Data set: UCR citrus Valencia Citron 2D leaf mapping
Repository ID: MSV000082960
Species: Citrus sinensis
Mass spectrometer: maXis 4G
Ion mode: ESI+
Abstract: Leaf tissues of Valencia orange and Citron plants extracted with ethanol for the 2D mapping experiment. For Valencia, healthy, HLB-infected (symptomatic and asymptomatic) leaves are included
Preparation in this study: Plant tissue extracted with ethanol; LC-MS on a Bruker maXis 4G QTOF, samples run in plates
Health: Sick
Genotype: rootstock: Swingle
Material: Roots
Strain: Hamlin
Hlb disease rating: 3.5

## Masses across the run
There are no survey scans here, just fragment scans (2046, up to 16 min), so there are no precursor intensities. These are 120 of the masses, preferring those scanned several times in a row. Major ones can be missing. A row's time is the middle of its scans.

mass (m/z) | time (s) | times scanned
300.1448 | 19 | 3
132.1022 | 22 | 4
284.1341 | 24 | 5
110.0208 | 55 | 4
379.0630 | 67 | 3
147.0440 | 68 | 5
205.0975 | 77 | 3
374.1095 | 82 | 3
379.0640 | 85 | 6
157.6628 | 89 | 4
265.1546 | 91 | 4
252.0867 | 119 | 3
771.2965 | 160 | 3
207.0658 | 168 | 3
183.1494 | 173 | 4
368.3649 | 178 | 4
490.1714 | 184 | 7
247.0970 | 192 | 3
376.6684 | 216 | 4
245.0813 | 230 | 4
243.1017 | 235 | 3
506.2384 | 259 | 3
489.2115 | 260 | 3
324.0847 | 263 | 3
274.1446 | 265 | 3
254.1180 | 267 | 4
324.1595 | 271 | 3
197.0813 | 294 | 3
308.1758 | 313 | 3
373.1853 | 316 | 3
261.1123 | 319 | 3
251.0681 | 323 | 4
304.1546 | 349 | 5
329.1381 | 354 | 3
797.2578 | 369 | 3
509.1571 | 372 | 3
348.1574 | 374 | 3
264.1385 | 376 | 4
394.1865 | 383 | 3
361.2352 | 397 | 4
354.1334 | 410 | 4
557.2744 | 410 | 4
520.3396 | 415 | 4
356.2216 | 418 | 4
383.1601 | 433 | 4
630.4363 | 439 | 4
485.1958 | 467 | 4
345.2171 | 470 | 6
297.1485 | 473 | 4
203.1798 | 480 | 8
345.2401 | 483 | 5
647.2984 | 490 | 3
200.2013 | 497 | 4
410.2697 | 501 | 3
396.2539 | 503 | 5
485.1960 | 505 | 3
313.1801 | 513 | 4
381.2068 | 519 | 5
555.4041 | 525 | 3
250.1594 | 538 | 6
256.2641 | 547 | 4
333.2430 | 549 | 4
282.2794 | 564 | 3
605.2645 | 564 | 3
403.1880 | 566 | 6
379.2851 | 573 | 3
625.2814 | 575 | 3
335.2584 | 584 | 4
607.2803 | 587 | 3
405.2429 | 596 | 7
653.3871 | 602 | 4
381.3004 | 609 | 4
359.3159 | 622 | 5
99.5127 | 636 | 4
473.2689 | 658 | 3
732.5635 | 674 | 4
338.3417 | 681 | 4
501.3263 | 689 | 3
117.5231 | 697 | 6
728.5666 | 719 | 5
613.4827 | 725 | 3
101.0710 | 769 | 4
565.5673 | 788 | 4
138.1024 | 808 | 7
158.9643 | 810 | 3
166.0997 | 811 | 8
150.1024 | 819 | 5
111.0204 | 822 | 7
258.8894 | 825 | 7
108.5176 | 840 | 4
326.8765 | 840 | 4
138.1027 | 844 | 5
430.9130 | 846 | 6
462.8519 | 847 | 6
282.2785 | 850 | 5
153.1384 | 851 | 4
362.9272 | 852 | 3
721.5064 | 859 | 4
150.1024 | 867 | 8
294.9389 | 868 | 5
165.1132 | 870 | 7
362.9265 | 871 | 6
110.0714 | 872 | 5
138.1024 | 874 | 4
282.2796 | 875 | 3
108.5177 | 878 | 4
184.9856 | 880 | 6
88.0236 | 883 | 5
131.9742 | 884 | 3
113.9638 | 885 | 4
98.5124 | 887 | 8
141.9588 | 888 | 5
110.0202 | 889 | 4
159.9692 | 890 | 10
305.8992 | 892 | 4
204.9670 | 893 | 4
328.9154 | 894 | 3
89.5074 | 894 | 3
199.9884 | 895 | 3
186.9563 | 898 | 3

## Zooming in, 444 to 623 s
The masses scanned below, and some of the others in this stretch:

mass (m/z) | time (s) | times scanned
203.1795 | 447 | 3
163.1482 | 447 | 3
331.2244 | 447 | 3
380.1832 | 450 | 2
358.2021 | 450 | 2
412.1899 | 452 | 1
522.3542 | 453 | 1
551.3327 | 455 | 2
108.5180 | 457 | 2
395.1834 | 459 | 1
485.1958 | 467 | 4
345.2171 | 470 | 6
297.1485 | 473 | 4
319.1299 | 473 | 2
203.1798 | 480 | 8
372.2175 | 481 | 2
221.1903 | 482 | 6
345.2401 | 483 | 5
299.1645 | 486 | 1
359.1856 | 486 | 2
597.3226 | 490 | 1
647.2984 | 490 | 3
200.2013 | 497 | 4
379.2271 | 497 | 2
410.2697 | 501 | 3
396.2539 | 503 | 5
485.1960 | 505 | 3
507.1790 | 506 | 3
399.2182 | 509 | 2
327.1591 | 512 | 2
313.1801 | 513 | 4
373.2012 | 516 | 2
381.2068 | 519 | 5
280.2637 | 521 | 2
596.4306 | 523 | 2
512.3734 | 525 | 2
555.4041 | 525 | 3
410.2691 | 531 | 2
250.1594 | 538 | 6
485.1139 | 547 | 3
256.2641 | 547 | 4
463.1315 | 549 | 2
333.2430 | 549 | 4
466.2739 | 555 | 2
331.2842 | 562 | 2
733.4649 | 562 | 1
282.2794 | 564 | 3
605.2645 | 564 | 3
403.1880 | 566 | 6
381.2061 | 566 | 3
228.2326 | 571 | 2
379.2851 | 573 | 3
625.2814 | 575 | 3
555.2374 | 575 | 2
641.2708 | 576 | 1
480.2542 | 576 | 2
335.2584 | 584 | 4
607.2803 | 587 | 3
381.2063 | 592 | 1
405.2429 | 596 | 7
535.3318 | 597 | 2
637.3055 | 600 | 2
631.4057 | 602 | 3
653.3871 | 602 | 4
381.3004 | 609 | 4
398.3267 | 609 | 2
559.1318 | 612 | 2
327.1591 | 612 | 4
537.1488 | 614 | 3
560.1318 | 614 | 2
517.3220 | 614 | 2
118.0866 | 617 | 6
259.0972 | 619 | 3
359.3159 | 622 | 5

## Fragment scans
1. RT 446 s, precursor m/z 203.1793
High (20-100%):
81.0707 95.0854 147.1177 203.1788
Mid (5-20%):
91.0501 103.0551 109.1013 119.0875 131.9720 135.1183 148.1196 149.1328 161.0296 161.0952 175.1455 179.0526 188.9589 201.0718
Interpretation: Composition C15H23+; not identified further. (p = 1.00).
Peak formulas, by exact mass: 203.1788 precursor; 149.1328 C11H17+ loss of C4H6; 147.1177 C11H15+ loss of C4H8; 135.1183 C10H15+ loss of C5H8; 109.1013 C8H13+ loss of C7H10; 103.0551 C8H7+; 95.0854 C7H11+; 81.0707 C6H9+

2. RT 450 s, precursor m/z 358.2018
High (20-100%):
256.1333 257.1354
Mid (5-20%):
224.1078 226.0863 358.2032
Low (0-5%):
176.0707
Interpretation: Composition C21H28NO4+; not identified further. (p = 0.99).
Peak formulas, by exact mass: 358.2032 precursor; 256.1333 C16H18NO2+; 226.0863 C14H12NO2+; 224.1078 C15H14NO+; 176.0707 C10H10NO2+

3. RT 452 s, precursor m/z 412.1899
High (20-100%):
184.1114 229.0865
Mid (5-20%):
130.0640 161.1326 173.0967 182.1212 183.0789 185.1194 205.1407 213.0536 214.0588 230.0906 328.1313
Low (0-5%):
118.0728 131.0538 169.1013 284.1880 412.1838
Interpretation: Low-mass fragments fit 161.1326 C12H17+. Candidate ion formulas, none certain: C19H30N3O5S+ 0.11.

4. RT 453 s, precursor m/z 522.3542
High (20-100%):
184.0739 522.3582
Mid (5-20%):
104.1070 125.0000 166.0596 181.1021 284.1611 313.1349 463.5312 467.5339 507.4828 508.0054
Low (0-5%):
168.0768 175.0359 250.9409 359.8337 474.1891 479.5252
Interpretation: Fragments are those of a lysophosphatidylcholine. Mass fits LPC 18:1, C26H52NO7P, as [M+H]+. Double-bond position and branching are not determined.
Peak formulas, by exact mass: 522.3582 precursor; 284.1611 C11H27NO5P+; 184.0739 C5H15NO4P+; 181.1021 C14H13+; 175.0359 C3H12O6P+; 125.0000 C2H6O4P+; 104.1070 C5H14NO+

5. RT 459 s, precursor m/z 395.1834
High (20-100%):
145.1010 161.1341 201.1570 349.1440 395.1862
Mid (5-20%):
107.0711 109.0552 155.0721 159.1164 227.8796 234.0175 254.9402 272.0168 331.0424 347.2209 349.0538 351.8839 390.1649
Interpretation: Tentative composition C22H28NaO5+. This ion alone may not settle the call.

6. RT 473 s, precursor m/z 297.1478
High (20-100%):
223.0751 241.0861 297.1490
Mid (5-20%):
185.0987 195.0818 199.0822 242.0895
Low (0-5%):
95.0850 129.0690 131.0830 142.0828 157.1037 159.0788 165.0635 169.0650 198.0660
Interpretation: Composition C19H21O3+; not identified further. (p = 1.00).
Peak formulas, by exact mass: 297.1490 precursor; 241.0861 C15H13O3+ loss of C4H8; 223.0751 C15H11O2+ loss of C4H10O; 195.0818 C14H11O+; 169.0650 C12H9O+; 129.0690 C10H9+; 95.0850 C7H11+
Candidates for C19H20O3 [M+H]+, with the chance of each: CC(C)=CCc1c2c(cc3ccc(=O)oc13)C=CC(C)(C)O2, p=34%; CC(C)=CCc1cc2cc3c(cc2oc1=O)OC(C)(C)C=C3, p=10%; something else, p=56%

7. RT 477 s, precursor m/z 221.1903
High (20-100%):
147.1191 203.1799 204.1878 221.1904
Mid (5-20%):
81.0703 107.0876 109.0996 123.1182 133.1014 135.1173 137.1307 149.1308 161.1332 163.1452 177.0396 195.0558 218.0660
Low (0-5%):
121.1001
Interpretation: Composition C15H25O+; not identified further. (p = 1.00). Likely class: Prenol lipids.
Peak formulas, by exact mass: 221.1904 precursor; 203.1799 C15H23+ loss of H2O; 161.1332 C12H17+ loss of C3H8O; 135.1173 C10H15+ loss of C5H10O; 133.1014 C10H13+ loss of C5H12O; 123.1182 C9H15+ loss of C6H10O; 121.1001 C9H13+; 81.0703 C6H9+

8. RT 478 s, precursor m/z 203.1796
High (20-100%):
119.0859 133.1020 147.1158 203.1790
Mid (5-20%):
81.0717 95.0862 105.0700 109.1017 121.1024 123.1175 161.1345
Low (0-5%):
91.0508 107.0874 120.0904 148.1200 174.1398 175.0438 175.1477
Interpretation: Composition C15H23+; not identified further. (p = 1.00).
Peak formulas, by exact mass: 203.1790 precursor; 175.1477 C13H19+ loss of C2H4; 147.1158 C11H15+ loss of C4H8; 133.1020 C10H13+ loss of C5H10; 123.1175 C9H15+ loss of C6H8; 121.1024 C9H13+ loss of C6H10; 119.0859 C9H11+ loss of C6H12; 109.1017 C8H13+ loss of C7H10; 105.0700 C8H9+ loss of C7H14; 95.0862 C7H11+

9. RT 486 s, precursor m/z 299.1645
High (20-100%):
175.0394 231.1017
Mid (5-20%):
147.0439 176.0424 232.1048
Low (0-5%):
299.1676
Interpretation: Composition C19H23O3+; not identified further. (p = 1.00). Likely class: Coumarins and derivatives.
Peak formulas, by exact mass: 299.1676 precursor; 231.1017 C14H15O3+ loss of C5H8; 175.0394 C10H7O3+; 147.0439 C9H7O2+

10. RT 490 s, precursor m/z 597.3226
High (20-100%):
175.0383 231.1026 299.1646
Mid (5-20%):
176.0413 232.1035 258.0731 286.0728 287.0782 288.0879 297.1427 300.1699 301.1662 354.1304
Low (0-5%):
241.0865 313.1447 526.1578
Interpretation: Composition C38H45O6+; not identified further. (p = 0.96).
Peak formulas, by exact mass: 313.1447 C19H21O4+; 299.1646 C19H23O3+; 241.0865 C15H13O3+; 231.1026 C14H15O3+; 175.0383 C10H7O3+

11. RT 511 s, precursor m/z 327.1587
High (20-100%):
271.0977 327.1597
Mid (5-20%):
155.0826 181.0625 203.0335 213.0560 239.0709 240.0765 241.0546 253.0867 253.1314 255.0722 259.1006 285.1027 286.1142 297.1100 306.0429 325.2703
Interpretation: Composition C20H23O4+; not identified further. (p = 0.92).
Peak formulas, by exact mass: 327.1597 precursor; 297.1100 C18H17O4+ loss of C2H6; 271.0977 C16H15O4+ loss of C4H8; 253.0867 C16H13O3+ loss of C4H10O; 239.0709 C15H11O3+ loss of C5H12O; 213.0560 C13H9O3+; 203.0335 C11H7O4+
Candidates for C20H22O4 [M+H]+, with the chance of each: C=C(C)CCc1cc(C=Cc2cc(O)cc(O)c2)cc(O)c1OC, p=7%; Dipetalin, COc1c2c(c3ccc(=O)oc3c1CC=C(C)C)OC(C)(C)C=C2, p=6%; something else, p=87%

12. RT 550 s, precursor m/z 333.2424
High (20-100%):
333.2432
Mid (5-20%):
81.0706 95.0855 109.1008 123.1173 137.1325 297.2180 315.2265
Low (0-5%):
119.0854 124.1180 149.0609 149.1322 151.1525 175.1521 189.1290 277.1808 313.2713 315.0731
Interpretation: Composition C21H33O3+; not identified further. (p = 0.99).
Peak formulas, by exact mass: 333.2432 precursor; 277.1808 C17H25O3+ loss of C4H8; 189.1290 C13H17O+; 149.1322 C11H17+; 149.0609 C9H9O2+; 137.1325 C10H17+; 123.1173 C9H15+; 119.0854 C9H11+; 109.1008 C8H13+; 95.0855 C7H11+; 81.0706 C6H9+

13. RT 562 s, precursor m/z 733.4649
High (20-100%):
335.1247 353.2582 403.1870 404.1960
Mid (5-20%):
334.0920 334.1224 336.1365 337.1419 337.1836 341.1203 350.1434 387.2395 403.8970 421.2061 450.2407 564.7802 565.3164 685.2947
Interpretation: Candidate ion formulas, none certain: C38H70O11P+ 0.10.

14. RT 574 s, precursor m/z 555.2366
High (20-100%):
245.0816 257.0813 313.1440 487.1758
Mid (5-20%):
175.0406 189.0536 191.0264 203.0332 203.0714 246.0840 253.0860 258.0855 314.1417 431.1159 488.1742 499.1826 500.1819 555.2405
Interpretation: Likely formula C34H34O7 ([M+H]+, ion C34H35O7+). (p = 0.91).
Peak formulas, by exact mass: 555.2405 precursor; 487.1758 C29H27O7+ loss of C5H8; 431.1159 C25H19O7+; 313.1440 C19H21O4+; 257.0813 C15H13O4+; 253.0860 C16H13O3+; 245.0816 C14H13O4+; 203.0714 C12H11O3+; 203.0332 C11H7O4+; 189.0536 C11H9O3+; 175.0406 C10H7O3+

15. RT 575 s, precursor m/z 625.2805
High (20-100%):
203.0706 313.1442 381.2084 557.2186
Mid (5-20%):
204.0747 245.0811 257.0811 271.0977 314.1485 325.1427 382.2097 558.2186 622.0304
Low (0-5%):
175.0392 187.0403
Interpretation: Composition C38H41O8+; not identified further. (p = 1.00). Likely class: Coumarins and derivatives.
Peak formulas, by exact mass: 557.2186 C33H33O8+ loss of C5H8; 381.2084 C24H29O4+; 325.1427 C20H21O4+; 313.1442 C19H21O4+; 271.0977 C16H15O4+; 257.0811 C15H13O4+; 245.0811 C14H13O4+; 203.0706 C12H11O3+; 187.0403 C11H7O3+; 175.0392 C10H7O3+

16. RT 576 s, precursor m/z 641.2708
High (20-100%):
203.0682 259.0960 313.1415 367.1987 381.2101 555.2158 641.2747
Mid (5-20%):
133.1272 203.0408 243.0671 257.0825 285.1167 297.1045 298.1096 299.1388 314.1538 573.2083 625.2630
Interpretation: Neutral losses: C5H8 to 573.2083.

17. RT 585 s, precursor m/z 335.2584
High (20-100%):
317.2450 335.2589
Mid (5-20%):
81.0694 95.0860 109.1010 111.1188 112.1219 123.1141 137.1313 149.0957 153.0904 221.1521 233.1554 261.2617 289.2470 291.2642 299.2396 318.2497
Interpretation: Composition C21H35O3+; not identified further. (p = 0.99).
Peak formulas, by exact mass: 335.2589 precursor; 317.2450 C21H33O2+ loss of H2O; 299.2396 C21H31O+ loss of 2 H2O; 233.1554 C15H21O2+; 221.1521 C14H21O2+; 153.0904 C9H13O2+; 149.0957 C10H13O+; 137.1313 C10H17+; 109.1010 C8H13+; 95.0860 C7H11+; 81.0694 C6H9+

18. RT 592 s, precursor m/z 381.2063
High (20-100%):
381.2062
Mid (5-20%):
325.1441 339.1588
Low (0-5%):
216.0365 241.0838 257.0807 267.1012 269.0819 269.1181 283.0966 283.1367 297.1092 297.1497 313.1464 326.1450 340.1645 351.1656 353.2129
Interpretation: Tentative: Clausarin (C24H28O4, [M+H]+), C=CC(C)(C)c1cc2c(O)c3c(c(C(C)(C)C=C)c2oc1=O)OC(C)(C)C=C3, or a close isomer. Belongs to Phenylpropanoids and polyketides > Coumarins and derivatives.
Peak formulas, by exact mass: 381.2062 precursor; 353.2129 C23H29O3+ loss of CO; 339.1588 C21H23O4+ loss of C3H6; 325.1441 C20H21O4+ loss of C4H8; 313.1464 C19H21O4+ loss of C5H8; 297.1497 C19H21O3+ loss of C5H8O; 283.0966 C17H15O4+ loss of C7H14; 269.1181 C17H17O3+; 269.0819 C16H13O4+; 267.1012 C17H15O3+; 257.0807 C15H13O4+

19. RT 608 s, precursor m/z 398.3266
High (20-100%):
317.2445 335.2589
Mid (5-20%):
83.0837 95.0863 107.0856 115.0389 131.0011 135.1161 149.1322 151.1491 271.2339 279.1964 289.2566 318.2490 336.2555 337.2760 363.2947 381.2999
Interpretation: Composition C23H44NO4+; not identified further. (p = 0.96).
Peak formulas, by exact mass: 381.2999 C23H41O4+ loss of NH3; 337.2760 C21H37O3+ loss of C2H7NO; 336.2555 C20H34NO3+; 335.2589 C21H35O3+; 151.1491 C11H19+; 149.1322 C11H17+; 135.1161 C10H15+; 115.0389 C5H7O3+; 107.0856 C8H11+; 95.0863 C7H11+

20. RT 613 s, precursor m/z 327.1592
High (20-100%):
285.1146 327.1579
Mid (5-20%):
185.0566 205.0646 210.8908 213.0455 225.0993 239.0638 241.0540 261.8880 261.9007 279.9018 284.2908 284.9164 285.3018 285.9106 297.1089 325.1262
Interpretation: Tentative composition C20H23O4+.

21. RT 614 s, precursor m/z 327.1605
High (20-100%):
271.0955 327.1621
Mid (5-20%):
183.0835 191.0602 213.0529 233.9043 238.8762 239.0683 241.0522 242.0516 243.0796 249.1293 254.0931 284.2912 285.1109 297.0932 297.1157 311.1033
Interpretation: Composition C20H23O4+; not identified further. A better scan would help confirm this.

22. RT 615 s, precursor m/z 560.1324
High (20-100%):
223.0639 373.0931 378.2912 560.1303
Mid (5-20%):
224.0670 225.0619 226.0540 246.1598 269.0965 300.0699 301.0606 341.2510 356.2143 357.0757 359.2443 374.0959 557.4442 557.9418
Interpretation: Candidate ion formulas, none certain: C33H22NO8+ 0.15.

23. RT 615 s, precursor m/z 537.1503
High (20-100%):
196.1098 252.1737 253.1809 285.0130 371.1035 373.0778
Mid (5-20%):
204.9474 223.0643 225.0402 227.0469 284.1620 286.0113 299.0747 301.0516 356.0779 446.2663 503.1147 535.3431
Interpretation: Likely siloxane background ion. A better scan would help confirm this. (p = 0.93)

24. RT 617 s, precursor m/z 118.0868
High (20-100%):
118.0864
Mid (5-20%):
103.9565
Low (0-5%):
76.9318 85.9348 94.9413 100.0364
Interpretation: Tentative composition C5H12NO2+.

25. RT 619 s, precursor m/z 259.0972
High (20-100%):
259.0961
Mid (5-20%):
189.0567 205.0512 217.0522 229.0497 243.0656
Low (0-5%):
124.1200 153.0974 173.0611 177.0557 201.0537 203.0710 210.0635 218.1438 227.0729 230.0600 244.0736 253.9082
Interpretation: Likely formula C15H14O4 ([M+H]+, ion C15H15O4+). (p = 0.81).
Peak formulas, by exact mass: 259.0961 precursor; 243.0656 C14H11O4+ loss of CH4; 229.0497 C13H9O4+ loss of C2H6; 205.0512 C11H9O4+ loss of C4H6; 203.0710 C12H11O3+ loss of C3H4O; 201.0537 C12H9O3+ loss of C3H6O; 177.0557 C10H9O3+ loss of C5H6O; 173.0611 C11H9O2+ loss of C4H6O2
Candidates for C15H14O4 [M+H]+, with the chance of each: Ptaeroxylin, CC1=CCc2c(cc3oc(C)cc(=O)c3c2O)OC1, p=21%; something else, p=79%

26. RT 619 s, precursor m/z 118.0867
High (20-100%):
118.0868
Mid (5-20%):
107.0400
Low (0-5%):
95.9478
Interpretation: Composition C5H12NO2+; not identified further. A better scan would help confirm this.

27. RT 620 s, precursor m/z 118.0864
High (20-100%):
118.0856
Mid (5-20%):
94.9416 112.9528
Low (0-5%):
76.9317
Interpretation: Tentative composition C5H12NO2+.

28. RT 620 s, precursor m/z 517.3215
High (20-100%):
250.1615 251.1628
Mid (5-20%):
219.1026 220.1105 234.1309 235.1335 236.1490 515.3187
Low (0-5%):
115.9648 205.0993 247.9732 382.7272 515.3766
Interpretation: Likely formula C36H40N2O ([M+H]+, ion C36H41N2O+). A better scan would help confirm this. (p = 0.72).
Peak formulas, by exact mass: 250.1615 C18H20N+; 220.1105 C16H14N+

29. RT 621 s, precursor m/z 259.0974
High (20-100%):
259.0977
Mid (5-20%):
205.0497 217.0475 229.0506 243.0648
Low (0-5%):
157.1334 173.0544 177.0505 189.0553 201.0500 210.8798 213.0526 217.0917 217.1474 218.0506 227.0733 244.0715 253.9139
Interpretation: Likely formula C15H14O4 ([M+H]+, ion C15H15O4+).

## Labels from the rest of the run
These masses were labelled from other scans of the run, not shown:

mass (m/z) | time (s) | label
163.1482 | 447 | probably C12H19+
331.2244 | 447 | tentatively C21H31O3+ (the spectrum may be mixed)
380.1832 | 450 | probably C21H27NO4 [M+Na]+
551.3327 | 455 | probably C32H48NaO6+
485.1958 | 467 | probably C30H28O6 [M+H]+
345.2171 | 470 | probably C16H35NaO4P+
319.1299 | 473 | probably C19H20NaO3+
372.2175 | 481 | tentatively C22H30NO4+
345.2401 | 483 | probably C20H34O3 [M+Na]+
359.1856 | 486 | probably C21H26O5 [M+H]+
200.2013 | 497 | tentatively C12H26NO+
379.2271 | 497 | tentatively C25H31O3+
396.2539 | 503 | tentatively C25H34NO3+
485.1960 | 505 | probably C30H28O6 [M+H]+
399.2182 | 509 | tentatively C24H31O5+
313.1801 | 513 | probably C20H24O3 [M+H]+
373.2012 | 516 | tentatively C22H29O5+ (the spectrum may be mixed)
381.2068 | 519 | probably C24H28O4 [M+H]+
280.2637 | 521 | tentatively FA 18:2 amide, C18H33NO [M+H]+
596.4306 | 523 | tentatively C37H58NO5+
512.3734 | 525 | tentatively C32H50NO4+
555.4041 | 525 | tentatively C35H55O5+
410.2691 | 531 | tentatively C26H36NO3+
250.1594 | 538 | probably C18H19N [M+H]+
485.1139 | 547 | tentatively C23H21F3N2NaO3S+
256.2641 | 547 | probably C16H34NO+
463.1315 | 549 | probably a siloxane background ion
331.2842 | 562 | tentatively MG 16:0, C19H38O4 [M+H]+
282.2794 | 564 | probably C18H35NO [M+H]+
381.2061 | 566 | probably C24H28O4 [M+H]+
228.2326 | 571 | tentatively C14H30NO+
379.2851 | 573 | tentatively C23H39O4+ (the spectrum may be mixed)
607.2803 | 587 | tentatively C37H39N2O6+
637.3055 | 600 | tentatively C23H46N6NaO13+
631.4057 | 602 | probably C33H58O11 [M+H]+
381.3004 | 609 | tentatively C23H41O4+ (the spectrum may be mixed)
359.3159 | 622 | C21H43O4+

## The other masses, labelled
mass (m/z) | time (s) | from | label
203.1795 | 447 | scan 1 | C15H23+
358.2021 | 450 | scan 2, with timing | probably [M+H]+ of the molecule that gives 380.1832 (C21H27NO4)
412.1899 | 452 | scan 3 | unassigned
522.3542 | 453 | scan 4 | LPC 18:1, C26H52NO7P [M+H]+
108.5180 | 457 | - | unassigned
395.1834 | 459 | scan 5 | tentatively C22H28NaO5+
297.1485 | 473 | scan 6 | C19H21O3+
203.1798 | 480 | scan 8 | C15H23+
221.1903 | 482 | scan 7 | C15H25O+
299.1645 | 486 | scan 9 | C19H23O3+
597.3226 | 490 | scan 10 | C38H45O6+
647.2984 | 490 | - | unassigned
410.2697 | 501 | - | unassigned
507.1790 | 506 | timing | probably [M+Na]+ of the molecule that gives 485.1960 (C30H28O6)
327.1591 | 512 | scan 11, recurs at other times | C20H23O4+ (perhaps background, or a peak's tail)
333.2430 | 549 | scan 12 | C21H33O3+
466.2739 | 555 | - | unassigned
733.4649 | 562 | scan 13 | unassigned
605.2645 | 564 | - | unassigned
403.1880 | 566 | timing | probably [M+Na]+ of the molecule that gives 381.2061 (C24H28O4)
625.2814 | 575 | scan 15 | C38H41O8+
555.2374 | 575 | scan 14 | probably C34H34O7 [M+H]+
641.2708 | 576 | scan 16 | unassigned
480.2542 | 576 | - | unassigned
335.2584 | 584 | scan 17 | C21H35O3+
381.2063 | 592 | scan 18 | tentatively Clausarin or an isomer, C24H28O4 [M+H]+
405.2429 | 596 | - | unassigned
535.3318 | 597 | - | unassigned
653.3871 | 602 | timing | probably [M+Na]+ of the molecule that gives 631.4057 (C33H58O11)
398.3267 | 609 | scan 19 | C23H44NO4+
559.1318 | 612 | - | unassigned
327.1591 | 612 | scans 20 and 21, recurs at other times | tentatively C20H23O4+ (perhaps background, or a peak's tail)
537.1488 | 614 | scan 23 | probably a siloxane background ion
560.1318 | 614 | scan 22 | unassigned
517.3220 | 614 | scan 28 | probably C36H40N2O [M+H]+
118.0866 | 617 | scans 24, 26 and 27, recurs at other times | tentatively C5H12NO2+ (perhaps background, or a peak's tail)
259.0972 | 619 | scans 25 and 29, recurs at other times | probably C15H14O4 [M+H]+ (perhaps background, or a peak's tail)

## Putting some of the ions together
- At 450 s, 2 masses probably come from one molecule, C21H27NO4: 380.1832 [M+Na]+ and 358.2021 [M+H]+.
- At 505 s, 2 masses probably come from one molecule, C30H28O6: 485.1960 [M+H]+ and 507.1790 [M+Na]+.
- At 566 s, 2 masses probably come from one molecule, C24H28O4: 381.2061 [M+H]+ and 403.1880 [M+Na]+.
- At 602 s, 2 masses probably come from one molecule, C33H58O11: 631.4057 [M+H]+ and 653.3871 [M+Na]+.